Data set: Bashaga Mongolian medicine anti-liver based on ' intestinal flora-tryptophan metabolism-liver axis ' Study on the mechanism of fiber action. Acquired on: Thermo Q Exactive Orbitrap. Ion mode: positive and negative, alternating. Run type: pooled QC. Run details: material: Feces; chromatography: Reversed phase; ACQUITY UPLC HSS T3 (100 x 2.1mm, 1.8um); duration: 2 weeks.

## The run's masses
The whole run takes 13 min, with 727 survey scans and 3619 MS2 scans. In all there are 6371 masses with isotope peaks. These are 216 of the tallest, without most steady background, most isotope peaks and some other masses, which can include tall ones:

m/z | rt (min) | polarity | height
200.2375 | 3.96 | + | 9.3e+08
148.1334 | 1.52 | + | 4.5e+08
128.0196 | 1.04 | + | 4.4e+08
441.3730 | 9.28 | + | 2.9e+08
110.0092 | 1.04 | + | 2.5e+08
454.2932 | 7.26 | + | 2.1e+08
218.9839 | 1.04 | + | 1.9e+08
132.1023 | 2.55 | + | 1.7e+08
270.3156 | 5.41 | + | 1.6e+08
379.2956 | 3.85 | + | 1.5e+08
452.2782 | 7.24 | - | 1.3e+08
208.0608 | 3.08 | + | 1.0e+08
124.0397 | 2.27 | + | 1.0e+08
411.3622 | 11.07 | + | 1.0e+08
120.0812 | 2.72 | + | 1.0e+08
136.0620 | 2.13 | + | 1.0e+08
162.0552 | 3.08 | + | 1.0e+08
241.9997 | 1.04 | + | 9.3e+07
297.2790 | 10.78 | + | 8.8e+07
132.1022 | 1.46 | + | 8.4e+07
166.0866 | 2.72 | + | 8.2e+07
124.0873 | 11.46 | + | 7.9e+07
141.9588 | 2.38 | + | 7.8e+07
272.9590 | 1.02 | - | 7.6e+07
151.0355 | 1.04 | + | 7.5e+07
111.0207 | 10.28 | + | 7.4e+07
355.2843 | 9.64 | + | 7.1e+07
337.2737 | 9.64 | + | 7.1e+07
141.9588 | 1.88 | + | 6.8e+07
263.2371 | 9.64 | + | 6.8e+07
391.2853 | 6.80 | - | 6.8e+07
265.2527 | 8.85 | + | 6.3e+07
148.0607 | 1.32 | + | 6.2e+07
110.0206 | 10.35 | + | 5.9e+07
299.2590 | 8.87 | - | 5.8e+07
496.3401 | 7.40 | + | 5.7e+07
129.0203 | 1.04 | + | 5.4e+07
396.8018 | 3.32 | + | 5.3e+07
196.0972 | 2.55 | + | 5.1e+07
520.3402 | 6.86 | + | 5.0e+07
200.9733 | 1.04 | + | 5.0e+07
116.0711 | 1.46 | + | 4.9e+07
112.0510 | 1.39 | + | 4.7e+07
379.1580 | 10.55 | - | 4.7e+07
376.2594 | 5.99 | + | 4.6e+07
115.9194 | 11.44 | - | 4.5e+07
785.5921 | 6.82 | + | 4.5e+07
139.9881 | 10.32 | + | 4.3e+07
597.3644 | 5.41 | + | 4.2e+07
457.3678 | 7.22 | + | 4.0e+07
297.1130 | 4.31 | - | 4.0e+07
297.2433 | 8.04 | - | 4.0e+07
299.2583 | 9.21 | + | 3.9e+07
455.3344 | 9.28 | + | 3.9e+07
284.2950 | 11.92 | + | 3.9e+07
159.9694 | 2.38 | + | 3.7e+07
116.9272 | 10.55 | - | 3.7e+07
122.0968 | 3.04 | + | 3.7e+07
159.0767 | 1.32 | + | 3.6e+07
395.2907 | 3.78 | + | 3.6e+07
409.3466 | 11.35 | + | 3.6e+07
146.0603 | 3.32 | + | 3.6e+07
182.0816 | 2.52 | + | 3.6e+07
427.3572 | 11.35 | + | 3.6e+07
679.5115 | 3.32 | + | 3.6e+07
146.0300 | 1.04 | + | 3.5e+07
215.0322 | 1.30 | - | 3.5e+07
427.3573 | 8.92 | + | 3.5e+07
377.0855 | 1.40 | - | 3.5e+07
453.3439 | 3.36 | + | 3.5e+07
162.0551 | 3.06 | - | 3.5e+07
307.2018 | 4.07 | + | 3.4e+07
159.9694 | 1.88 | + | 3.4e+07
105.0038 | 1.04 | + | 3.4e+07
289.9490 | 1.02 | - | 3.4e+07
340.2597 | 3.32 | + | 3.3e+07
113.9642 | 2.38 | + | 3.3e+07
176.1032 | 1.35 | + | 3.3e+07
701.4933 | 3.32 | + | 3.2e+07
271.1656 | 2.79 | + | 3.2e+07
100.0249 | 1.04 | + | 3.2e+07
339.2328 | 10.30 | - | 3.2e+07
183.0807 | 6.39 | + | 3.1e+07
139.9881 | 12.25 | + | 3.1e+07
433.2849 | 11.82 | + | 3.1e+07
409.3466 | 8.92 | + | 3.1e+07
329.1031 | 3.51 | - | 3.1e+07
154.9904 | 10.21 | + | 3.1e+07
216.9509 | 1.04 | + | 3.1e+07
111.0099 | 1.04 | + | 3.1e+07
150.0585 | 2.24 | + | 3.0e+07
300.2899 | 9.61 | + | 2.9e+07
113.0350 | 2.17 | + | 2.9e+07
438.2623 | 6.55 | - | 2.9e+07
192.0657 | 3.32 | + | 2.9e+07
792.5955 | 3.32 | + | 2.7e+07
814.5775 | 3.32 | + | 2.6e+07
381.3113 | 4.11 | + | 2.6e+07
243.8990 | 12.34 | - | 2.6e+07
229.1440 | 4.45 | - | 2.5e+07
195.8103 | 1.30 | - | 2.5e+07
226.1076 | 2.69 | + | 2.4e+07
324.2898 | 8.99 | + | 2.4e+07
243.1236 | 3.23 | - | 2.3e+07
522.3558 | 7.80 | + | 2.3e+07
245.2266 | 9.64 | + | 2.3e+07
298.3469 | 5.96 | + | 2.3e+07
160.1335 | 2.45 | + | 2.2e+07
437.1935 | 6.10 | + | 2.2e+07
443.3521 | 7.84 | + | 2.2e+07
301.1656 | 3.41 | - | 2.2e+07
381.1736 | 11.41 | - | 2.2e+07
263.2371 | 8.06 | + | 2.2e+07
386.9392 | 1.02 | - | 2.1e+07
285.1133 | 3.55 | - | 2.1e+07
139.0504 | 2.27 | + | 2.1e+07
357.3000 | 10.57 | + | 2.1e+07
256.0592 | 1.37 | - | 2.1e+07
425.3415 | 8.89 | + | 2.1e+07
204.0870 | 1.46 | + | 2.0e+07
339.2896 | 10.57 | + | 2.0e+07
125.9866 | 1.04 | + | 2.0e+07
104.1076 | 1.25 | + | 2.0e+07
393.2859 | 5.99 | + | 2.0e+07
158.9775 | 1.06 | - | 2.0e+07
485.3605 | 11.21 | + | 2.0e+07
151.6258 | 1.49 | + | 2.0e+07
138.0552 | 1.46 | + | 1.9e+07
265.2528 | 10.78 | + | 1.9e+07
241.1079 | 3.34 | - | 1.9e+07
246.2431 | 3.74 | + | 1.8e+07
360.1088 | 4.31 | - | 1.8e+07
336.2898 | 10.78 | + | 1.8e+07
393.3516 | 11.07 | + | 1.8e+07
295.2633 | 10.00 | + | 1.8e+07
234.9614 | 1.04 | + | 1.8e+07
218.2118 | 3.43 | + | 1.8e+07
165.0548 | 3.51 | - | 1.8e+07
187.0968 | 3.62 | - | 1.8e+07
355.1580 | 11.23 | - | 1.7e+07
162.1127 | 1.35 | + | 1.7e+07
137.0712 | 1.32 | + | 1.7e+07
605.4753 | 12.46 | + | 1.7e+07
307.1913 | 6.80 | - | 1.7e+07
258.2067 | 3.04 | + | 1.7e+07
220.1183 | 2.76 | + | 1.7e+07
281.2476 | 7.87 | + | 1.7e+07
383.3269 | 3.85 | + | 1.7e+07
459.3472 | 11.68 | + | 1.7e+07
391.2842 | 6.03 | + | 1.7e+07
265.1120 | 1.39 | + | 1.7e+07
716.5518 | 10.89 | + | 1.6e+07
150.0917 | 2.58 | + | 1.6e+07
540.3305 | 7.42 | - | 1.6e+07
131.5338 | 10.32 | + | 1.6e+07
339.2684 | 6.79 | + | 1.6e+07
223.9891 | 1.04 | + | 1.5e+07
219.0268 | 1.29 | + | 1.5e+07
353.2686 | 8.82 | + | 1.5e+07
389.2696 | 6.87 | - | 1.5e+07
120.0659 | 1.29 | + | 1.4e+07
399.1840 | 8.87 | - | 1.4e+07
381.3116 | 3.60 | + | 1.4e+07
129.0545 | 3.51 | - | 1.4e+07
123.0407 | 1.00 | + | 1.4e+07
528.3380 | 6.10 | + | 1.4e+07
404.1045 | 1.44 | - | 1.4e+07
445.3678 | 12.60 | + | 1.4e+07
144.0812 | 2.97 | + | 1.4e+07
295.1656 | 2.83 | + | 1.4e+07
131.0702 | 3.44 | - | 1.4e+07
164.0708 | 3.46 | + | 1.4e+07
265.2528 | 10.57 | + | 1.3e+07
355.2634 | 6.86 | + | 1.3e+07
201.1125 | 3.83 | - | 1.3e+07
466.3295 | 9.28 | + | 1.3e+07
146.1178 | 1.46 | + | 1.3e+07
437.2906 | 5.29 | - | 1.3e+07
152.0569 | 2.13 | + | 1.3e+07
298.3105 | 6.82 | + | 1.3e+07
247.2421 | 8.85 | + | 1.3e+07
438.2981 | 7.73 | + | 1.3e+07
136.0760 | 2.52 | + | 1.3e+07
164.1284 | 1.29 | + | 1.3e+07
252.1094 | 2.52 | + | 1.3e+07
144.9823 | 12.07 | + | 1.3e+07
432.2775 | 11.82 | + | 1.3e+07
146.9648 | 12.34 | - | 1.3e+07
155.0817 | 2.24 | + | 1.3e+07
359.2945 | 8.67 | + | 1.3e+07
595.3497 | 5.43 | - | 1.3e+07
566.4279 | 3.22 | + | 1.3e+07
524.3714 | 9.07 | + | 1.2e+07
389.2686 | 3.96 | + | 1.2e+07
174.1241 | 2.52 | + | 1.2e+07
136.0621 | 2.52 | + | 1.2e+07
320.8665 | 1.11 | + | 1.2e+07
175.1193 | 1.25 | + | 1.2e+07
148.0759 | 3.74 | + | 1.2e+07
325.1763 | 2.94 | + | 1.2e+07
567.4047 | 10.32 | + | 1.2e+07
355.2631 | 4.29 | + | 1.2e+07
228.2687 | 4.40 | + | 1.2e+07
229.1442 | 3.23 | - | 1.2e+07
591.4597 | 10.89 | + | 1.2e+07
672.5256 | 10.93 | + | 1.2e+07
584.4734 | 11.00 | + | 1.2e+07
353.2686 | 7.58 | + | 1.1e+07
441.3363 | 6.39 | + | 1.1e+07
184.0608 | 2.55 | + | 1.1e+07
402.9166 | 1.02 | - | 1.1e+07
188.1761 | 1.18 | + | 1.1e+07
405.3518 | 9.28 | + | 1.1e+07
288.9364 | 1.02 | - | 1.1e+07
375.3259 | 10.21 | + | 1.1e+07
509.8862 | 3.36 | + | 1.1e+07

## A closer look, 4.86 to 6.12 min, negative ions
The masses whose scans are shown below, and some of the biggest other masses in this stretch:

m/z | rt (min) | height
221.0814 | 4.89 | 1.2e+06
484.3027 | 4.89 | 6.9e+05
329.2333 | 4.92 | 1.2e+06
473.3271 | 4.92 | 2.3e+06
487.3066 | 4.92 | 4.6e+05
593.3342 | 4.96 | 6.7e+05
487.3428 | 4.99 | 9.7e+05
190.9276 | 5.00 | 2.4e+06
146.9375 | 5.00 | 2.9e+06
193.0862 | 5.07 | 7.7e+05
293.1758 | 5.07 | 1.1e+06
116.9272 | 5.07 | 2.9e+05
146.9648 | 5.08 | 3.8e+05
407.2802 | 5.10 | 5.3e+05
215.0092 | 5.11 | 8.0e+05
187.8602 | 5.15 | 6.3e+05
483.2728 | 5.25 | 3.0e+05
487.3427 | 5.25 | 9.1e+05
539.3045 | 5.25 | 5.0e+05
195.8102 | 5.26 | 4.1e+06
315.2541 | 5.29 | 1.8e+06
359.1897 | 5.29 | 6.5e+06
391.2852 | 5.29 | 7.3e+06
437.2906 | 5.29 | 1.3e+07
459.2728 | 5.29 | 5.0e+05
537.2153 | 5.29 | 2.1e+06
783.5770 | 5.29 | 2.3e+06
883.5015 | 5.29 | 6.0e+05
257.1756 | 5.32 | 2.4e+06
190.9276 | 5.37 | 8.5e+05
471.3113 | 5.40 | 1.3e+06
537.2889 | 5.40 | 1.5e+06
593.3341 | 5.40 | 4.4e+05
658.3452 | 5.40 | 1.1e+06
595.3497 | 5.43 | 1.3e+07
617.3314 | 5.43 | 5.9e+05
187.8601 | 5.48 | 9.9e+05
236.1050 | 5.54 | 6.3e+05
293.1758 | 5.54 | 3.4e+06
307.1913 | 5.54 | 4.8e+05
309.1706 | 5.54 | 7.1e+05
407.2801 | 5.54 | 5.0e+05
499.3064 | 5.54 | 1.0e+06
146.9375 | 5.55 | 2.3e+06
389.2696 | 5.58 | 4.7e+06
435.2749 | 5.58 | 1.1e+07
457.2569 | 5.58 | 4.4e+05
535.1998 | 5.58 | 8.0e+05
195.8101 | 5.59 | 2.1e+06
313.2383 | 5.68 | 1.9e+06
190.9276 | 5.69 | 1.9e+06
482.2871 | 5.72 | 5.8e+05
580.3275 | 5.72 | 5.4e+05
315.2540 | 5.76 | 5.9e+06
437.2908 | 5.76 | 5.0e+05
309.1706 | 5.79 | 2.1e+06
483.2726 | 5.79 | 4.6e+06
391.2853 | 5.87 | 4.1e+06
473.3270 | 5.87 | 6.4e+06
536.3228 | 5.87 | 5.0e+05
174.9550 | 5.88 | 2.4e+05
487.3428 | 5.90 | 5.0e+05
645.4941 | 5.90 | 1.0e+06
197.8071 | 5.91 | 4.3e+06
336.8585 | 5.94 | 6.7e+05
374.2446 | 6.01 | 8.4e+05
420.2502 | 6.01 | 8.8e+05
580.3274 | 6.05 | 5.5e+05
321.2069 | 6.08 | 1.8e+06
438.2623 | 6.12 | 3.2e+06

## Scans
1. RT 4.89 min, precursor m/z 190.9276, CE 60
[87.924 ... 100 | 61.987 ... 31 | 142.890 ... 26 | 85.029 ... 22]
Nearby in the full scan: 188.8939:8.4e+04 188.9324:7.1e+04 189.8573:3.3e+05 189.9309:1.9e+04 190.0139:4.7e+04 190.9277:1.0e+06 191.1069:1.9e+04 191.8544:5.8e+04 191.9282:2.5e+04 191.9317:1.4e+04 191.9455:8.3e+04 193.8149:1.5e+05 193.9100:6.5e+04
Likely inorganic or metal-containing ion.

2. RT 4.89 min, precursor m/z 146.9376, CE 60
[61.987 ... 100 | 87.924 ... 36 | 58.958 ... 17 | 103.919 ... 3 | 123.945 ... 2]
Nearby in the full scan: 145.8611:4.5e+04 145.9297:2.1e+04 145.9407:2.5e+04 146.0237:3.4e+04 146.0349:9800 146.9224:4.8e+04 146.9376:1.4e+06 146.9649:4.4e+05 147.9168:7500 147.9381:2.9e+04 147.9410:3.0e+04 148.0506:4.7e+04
Likely inorganic or metal-containing ion.

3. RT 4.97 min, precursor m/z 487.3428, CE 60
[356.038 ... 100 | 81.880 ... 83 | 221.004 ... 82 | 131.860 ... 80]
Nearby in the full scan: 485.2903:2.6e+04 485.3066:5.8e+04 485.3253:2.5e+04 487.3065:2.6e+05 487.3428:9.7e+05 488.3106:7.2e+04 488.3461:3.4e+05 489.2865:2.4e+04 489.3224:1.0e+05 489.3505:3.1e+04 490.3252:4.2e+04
Ion formula probably C30H47O5-. Much of the strong signal is not assigned to this ion.

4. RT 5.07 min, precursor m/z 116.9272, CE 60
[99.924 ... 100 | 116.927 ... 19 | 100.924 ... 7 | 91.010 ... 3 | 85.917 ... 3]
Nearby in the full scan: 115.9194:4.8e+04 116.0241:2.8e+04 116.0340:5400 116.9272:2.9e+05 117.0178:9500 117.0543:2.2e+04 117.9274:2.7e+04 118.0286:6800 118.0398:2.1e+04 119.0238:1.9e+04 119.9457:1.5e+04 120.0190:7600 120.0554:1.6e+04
Likely inorganic or metal-containing ion.

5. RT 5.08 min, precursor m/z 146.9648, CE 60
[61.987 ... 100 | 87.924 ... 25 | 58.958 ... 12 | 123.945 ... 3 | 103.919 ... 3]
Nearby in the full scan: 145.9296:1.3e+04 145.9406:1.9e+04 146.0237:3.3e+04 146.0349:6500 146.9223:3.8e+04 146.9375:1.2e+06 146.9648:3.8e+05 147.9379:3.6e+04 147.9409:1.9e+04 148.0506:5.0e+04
Likely inorganic or metal-containing ion. The spectrum may be mixed.

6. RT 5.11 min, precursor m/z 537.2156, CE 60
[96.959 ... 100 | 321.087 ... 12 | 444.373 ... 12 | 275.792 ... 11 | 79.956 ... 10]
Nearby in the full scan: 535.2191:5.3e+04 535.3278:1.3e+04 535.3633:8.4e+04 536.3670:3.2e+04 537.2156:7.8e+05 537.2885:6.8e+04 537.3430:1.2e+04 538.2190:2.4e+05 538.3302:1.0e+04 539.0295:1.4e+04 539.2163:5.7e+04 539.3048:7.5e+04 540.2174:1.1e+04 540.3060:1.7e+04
Candidate ion formulas, none certain: C29H34FN4OS2- 0.23.

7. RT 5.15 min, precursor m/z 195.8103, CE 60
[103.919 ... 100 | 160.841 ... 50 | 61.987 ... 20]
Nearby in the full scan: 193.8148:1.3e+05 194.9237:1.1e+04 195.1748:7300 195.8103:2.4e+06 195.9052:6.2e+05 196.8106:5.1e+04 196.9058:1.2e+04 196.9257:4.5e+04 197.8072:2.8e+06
Likely inorganic or metal-containing ion. A better scan would help confirm this.

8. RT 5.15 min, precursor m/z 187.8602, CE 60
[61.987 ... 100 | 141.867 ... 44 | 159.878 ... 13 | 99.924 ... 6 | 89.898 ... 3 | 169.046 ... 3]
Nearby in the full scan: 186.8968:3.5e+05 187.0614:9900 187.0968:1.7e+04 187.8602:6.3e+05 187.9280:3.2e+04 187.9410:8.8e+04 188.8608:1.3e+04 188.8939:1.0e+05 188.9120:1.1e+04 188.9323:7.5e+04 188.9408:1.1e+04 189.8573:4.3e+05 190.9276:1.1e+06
Likely inorganic or metal-containing ion.

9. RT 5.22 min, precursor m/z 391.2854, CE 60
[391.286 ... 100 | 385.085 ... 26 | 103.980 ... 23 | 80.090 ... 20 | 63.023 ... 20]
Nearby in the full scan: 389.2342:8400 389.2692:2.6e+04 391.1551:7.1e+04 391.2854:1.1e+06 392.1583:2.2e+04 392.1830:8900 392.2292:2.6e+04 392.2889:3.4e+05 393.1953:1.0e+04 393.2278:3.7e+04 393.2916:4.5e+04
Ion formula probably C24H39O4-.

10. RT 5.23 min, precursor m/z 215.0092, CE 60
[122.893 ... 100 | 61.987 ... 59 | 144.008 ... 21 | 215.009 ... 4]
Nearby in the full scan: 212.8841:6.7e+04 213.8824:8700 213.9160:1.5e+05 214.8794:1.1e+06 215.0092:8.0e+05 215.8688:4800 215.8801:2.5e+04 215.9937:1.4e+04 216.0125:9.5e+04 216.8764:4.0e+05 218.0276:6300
Likely inorganic or metal-containing ion. The spectrum may be mixed.

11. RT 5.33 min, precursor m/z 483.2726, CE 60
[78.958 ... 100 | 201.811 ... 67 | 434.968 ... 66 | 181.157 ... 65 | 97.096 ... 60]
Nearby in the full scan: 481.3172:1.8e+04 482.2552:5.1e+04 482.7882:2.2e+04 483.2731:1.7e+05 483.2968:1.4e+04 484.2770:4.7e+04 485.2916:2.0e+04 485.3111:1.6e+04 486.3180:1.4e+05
Ion formula probably C22H44O9P-. A better scan would help confirm this. Much of the strong signal is not assigned to this ion.

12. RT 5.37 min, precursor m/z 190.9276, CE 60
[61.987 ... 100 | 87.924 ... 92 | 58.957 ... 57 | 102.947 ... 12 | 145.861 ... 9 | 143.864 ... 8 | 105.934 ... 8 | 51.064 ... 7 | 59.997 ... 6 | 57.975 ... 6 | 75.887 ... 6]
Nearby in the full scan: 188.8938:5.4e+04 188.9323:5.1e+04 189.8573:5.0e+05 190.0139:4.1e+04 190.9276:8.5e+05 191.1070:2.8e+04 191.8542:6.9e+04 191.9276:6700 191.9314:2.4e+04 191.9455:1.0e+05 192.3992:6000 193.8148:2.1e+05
Likely inorganic or metal-containing ion.

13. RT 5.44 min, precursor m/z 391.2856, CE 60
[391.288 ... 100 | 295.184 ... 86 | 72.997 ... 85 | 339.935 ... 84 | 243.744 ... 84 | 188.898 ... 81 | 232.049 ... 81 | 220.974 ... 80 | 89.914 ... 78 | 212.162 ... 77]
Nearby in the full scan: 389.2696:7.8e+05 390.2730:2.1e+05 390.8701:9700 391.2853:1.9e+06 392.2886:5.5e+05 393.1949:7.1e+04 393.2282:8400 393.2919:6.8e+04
Ion formula probably C24H39O4-. Much of the strong signal is not assigned to this ion.

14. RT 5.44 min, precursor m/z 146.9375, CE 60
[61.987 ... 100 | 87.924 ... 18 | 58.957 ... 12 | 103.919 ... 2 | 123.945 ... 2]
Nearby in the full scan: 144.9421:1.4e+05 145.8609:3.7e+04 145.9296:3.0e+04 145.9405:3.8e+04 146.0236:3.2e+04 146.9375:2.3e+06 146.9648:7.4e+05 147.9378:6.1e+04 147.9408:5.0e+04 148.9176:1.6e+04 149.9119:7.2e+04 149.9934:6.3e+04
Likely inorganic or metal-containing ion.

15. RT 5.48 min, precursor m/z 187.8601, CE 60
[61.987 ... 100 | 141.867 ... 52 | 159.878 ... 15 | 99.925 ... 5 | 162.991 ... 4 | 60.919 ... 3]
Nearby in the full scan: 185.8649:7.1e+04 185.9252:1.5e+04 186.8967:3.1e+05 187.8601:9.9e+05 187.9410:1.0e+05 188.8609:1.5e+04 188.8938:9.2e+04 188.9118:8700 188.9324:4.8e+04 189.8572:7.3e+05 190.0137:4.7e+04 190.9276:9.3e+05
Likely inorganic or metal-containing ion.

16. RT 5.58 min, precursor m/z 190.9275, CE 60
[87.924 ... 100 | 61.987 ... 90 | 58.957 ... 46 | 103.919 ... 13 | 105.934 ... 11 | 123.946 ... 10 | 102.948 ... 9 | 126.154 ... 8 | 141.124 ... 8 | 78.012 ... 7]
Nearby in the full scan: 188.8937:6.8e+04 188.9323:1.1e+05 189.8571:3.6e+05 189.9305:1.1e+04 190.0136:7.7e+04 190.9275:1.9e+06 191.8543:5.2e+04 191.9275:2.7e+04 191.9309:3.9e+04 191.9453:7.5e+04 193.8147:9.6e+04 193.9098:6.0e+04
Likely inorganic or metal-containing ion.

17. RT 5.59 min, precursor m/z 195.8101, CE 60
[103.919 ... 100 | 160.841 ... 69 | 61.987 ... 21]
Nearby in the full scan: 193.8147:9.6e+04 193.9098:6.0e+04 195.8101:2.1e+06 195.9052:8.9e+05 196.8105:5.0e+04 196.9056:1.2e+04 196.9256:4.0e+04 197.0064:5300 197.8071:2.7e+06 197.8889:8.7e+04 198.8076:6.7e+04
Likely inorganic or metal-containing ion. A better scan would help confirm this.

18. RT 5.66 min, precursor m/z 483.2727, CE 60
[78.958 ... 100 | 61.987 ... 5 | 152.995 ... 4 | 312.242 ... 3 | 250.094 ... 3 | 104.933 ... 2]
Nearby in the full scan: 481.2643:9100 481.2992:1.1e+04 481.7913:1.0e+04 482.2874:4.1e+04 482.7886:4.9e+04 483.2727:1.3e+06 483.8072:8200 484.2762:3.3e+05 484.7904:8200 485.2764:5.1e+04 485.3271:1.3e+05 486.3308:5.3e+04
Ion formula probably C22H44O9P-. Much of the strong signal is not assigned to this ion.

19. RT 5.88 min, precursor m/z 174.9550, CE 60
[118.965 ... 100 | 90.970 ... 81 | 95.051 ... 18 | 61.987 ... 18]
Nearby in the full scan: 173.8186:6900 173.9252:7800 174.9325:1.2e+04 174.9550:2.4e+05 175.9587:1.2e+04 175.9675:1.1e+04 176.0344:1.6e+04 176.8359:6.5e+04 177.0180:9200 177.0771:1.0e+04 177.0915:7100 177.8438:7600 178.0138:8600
Likely inorganic or metal-containing ion.

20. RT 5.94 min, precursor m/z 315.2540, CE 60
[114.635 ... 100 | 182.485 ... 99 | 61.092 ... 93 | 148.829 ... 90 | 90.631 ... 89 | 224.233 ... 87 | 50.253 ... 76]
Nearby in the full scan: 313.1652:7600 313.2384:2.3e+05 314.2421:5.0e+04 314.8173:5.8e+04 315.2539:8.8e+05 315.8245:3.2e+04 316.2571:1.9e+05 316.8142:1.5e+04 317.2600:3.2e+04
Ion formula probably C18H35O4-. Much of the strong signal is not assigned to this ion.

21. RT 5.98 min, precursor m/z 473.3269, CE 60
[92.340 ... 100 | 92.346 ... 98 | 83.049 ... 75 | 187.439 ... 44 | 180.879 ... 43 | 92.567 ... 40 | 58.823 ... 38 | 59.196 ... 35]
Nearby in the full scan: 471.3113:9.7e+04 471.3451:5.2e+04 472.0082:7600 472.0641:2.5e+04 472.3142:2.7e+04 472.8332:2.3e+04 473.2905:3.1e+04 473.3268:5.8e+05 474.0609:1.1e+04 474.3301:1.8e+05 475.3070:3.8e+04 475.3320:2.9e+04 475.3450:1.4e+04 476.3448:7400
Ion formula probably C29H45O5-. A better scan would help confirm this. Much of the strong signal is not assigned to this ion.

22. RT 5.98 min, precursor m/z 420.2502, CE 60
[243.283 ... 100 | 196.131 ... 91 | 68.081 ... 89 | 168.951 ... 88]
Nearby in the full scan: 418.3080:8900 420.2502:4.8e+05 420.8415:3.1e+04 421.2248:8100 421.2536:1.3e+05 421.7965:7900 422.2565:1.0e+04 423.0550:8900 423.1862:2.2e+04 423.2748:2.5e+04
Ion formula probably C22H34N3O5-. A better scan would help confirm this. Much of the strong signal is not assigned to this ion.

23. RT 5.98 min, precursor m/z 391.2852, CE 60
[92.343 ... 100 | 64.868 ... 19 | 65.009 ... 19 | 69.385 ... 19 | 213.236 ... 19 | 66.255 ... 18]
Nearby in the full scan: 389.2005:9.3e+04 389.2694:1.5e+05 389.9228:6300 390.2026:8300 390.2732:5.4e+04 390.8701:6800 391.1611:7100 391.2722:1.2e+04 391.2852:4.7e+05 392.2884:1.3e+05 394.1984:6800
Ion formula probably C24H39O4-. A better scan would help confirm this. Much of the strong signal is not assigned to this ion.

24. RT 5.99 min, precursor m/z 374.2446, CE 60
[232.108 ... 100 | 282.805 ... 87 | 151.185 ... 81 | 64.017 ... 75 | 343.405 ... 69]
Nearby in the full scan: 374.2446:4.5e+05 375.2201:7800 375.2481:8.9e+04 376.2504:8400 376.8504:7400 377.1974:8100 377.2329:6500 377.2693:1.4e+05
Ion formula probably C21H32N3O3-. This ion alone may not settle the call.

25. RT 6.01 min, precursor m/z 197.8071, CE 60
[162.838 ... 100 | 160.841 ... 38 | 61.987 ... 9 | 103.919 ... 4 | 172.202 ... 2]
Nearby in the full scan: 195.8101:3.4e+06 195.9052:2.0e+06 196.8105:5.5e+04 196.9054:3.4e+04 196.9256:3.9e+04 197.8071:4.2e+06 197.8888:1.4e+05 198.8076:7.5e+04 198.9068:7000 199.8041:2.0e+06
Likely inorganic or metal-containing ion. A better scan would help confirm this.

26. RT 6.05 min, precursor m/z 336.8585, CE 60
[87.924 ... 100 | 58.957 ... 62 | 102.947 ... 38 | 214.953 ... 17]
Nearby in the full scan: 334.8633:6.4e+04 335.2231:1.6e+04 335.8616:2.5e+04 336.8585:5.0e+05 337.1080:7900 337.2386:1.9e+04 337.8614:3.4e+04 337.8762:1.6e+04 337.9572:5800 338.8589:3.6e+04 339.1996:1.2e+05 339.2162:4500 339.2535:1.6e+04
Likely inorganic or metal-containing ion. A better scan would help confirm this.

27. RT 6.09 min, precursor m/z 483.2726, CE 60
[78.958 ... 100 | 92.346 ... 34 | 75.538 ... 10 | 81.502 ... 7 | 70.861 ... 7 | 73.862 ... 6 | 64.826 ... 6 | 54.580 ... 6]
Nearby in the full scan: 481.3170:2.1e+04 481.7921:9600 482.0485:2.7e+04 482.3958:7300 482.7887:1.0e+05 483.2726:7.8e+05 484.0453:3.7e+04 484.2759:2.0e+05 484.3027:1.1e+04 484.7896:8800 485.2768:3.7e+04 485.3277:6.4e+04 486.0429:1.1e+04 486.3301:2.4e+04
Ion formula probably C22H44O9P-. A better scan would help confirm this. Much of the strong signal is not assigned to this ion.

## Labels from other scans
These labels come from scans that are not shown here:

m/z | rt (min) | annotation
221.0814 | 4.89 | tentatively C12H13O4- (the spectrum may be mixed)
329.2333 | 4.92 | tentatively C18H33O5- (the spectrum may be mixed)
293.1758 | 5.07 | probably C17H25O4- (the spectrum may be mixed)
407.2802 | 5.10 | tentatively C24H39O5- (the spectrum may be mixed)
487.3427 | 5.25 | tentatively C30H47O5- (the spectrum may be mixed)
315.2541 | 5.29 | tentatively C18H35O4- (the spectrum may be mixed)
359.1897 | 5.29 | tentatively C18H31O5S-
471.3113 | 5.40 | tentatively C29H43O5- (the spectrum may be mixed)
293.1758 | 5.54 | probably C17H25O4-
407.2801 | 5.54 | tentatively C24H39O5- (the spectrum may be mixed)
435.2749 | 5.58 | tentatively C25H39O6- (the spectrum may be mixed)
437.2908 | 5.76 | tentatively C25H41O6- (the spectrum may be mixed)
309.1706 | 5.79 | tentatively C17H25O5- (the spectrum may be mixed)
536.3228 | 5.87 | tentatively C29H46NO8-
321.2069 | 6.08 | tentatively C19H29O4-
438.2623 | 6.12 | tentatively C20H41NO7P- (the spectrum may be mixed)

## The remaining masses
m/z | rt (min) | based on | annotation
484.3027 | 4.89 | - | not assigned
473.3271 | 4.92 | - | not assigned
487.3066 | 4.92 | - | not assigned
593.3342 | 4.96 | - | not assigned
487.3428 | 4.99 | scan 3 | tentatively C30H47O5- (the spectrum may be mixed)
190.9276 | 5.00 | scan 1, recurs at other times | probably an inorganic or metal-containing ion (perhaps background, or a peak's tail)
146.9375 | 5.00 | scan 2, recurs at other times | probably an inorganic or metal-containing ion (perhaps background, or a peak's tail)
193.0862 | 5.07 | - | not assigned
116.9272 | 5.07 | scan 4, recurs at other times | probably an inorganic or metal-containing ion (perhaps background, or a peak's tail)
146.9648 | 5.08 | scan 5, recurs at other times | probably an inorganic or metal-containing ion (perhaps background, or a peak's tail)
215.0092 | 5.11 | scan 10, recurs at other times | probably an inorganic or metal-containing ion (perhaps background, or a peak's tail)
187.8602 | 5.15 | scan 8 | probably an inorganic or metal-containing ion
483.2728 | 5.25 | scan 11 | tentatively C22H44O9P- (the spectrum may be mixed)
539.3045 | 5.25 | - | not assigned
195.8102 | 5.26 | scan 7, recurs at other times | probably an inorganic or metal-containing ion (perhaps background, or a peak's tail)
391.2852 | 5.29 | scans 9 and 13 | tentatively C24H39O4-, which with 437.2906, 459.2728 and 783.5770 fits [M-H]- of C24H40O4
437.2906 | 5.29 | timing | probably [M+HCOO]- of the molecule that gives 391.2852 (tentatively C24H40O4)
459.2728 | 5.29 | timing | probably [M-H+HCOONa]- of the molecule that gives 391.2852 (tentatively C24H40O4)
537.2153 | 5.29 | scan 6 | not assigned
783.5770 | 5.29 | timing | probably [2M-H]- of the molecule that gives 391.2852 (tentatively C24H40O4)
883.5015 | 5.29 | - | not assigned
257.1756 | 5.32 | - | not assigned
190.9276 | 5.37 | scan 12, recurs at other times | probably an inorganic or metal-containing ion (perhaps background, or a peak's tail)
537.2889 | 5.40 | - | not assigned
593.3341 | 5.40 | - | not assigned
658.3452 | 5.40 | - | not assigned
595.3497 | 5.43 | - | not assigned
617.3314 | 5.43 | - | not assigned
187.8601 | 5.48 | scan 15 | probably an inorganic or metal-containing ion
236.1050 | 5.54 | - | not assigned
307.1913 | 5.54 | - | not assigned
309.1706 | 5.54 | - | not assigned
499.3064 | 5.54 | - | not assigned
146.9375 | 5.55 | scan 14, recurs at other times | probably an inorganic or metal-containing ion (perhaps background, or a peak's tail)
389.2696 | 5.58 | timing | probably [M-H]- of the molecule that gives 435.2749 (tentatively C24H38O4)
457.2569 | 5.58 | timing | probably [M-H+HCOONa]- of the molecule that gives 435.2749 (tentatively C24H38O4)
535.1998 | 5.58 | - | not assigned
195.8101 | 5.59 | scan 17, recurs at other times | probably an inorganic or metal-containing ion (perhaps background, or a peak's tail)
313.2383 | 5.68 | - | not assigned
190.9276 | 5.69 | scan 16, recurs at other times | probably an inorganic or metal-containing ion (perhaps background, or a peak's tail)
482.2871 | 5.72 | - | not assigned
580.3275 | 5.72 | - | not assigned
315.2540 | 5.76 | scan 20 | tentatively C18H35O4- (the spectrum may be mixed)
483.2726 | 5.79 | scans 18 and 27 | tentatively C22H44O9P- (the spectrum may be mixed)
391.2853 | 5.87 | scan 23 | tentatively C24H39O4- (the spectrum may be mixed)
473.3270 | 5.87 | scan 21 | tentatively C29H45O5- (the spectrum may be mixed)
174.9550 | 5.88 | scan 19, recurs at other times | probably an inorganic or metal-containing ion (perhaps background, or a peak's tail)
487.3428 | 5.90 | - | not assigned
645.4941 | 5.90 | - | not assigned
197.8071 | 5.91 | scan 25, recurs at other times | probably an inorganic or metal-containing ion (perhaps background, or a peak's tail)
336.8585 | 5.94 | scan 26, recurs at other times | probably an inorganic or metal-containing ion (perhaps background, or a peak's tail)
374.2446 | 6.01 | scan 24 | tentatively C21H32N3O3-
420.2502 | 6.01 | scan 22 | tentatively C22H34N3O5- (the spectrum may be mixed)
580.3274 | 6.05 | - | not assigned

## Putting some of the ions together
- At 5.29 min, 4 masses probably come from one molecule, C24H40O4: 391.2852 [M-H]-, 437.2906 [M+HCOO]-, 459.2728 [M-H+HCOONa]- and 783.5770 [2M-H]-.
- At 5.58 min, 3 masses probably come from one molecule, C24H38O4: 435.2749 [M+HCOO]-, 389.2696 [M-H]- and 457.2569 [M-H+HCOONa]-.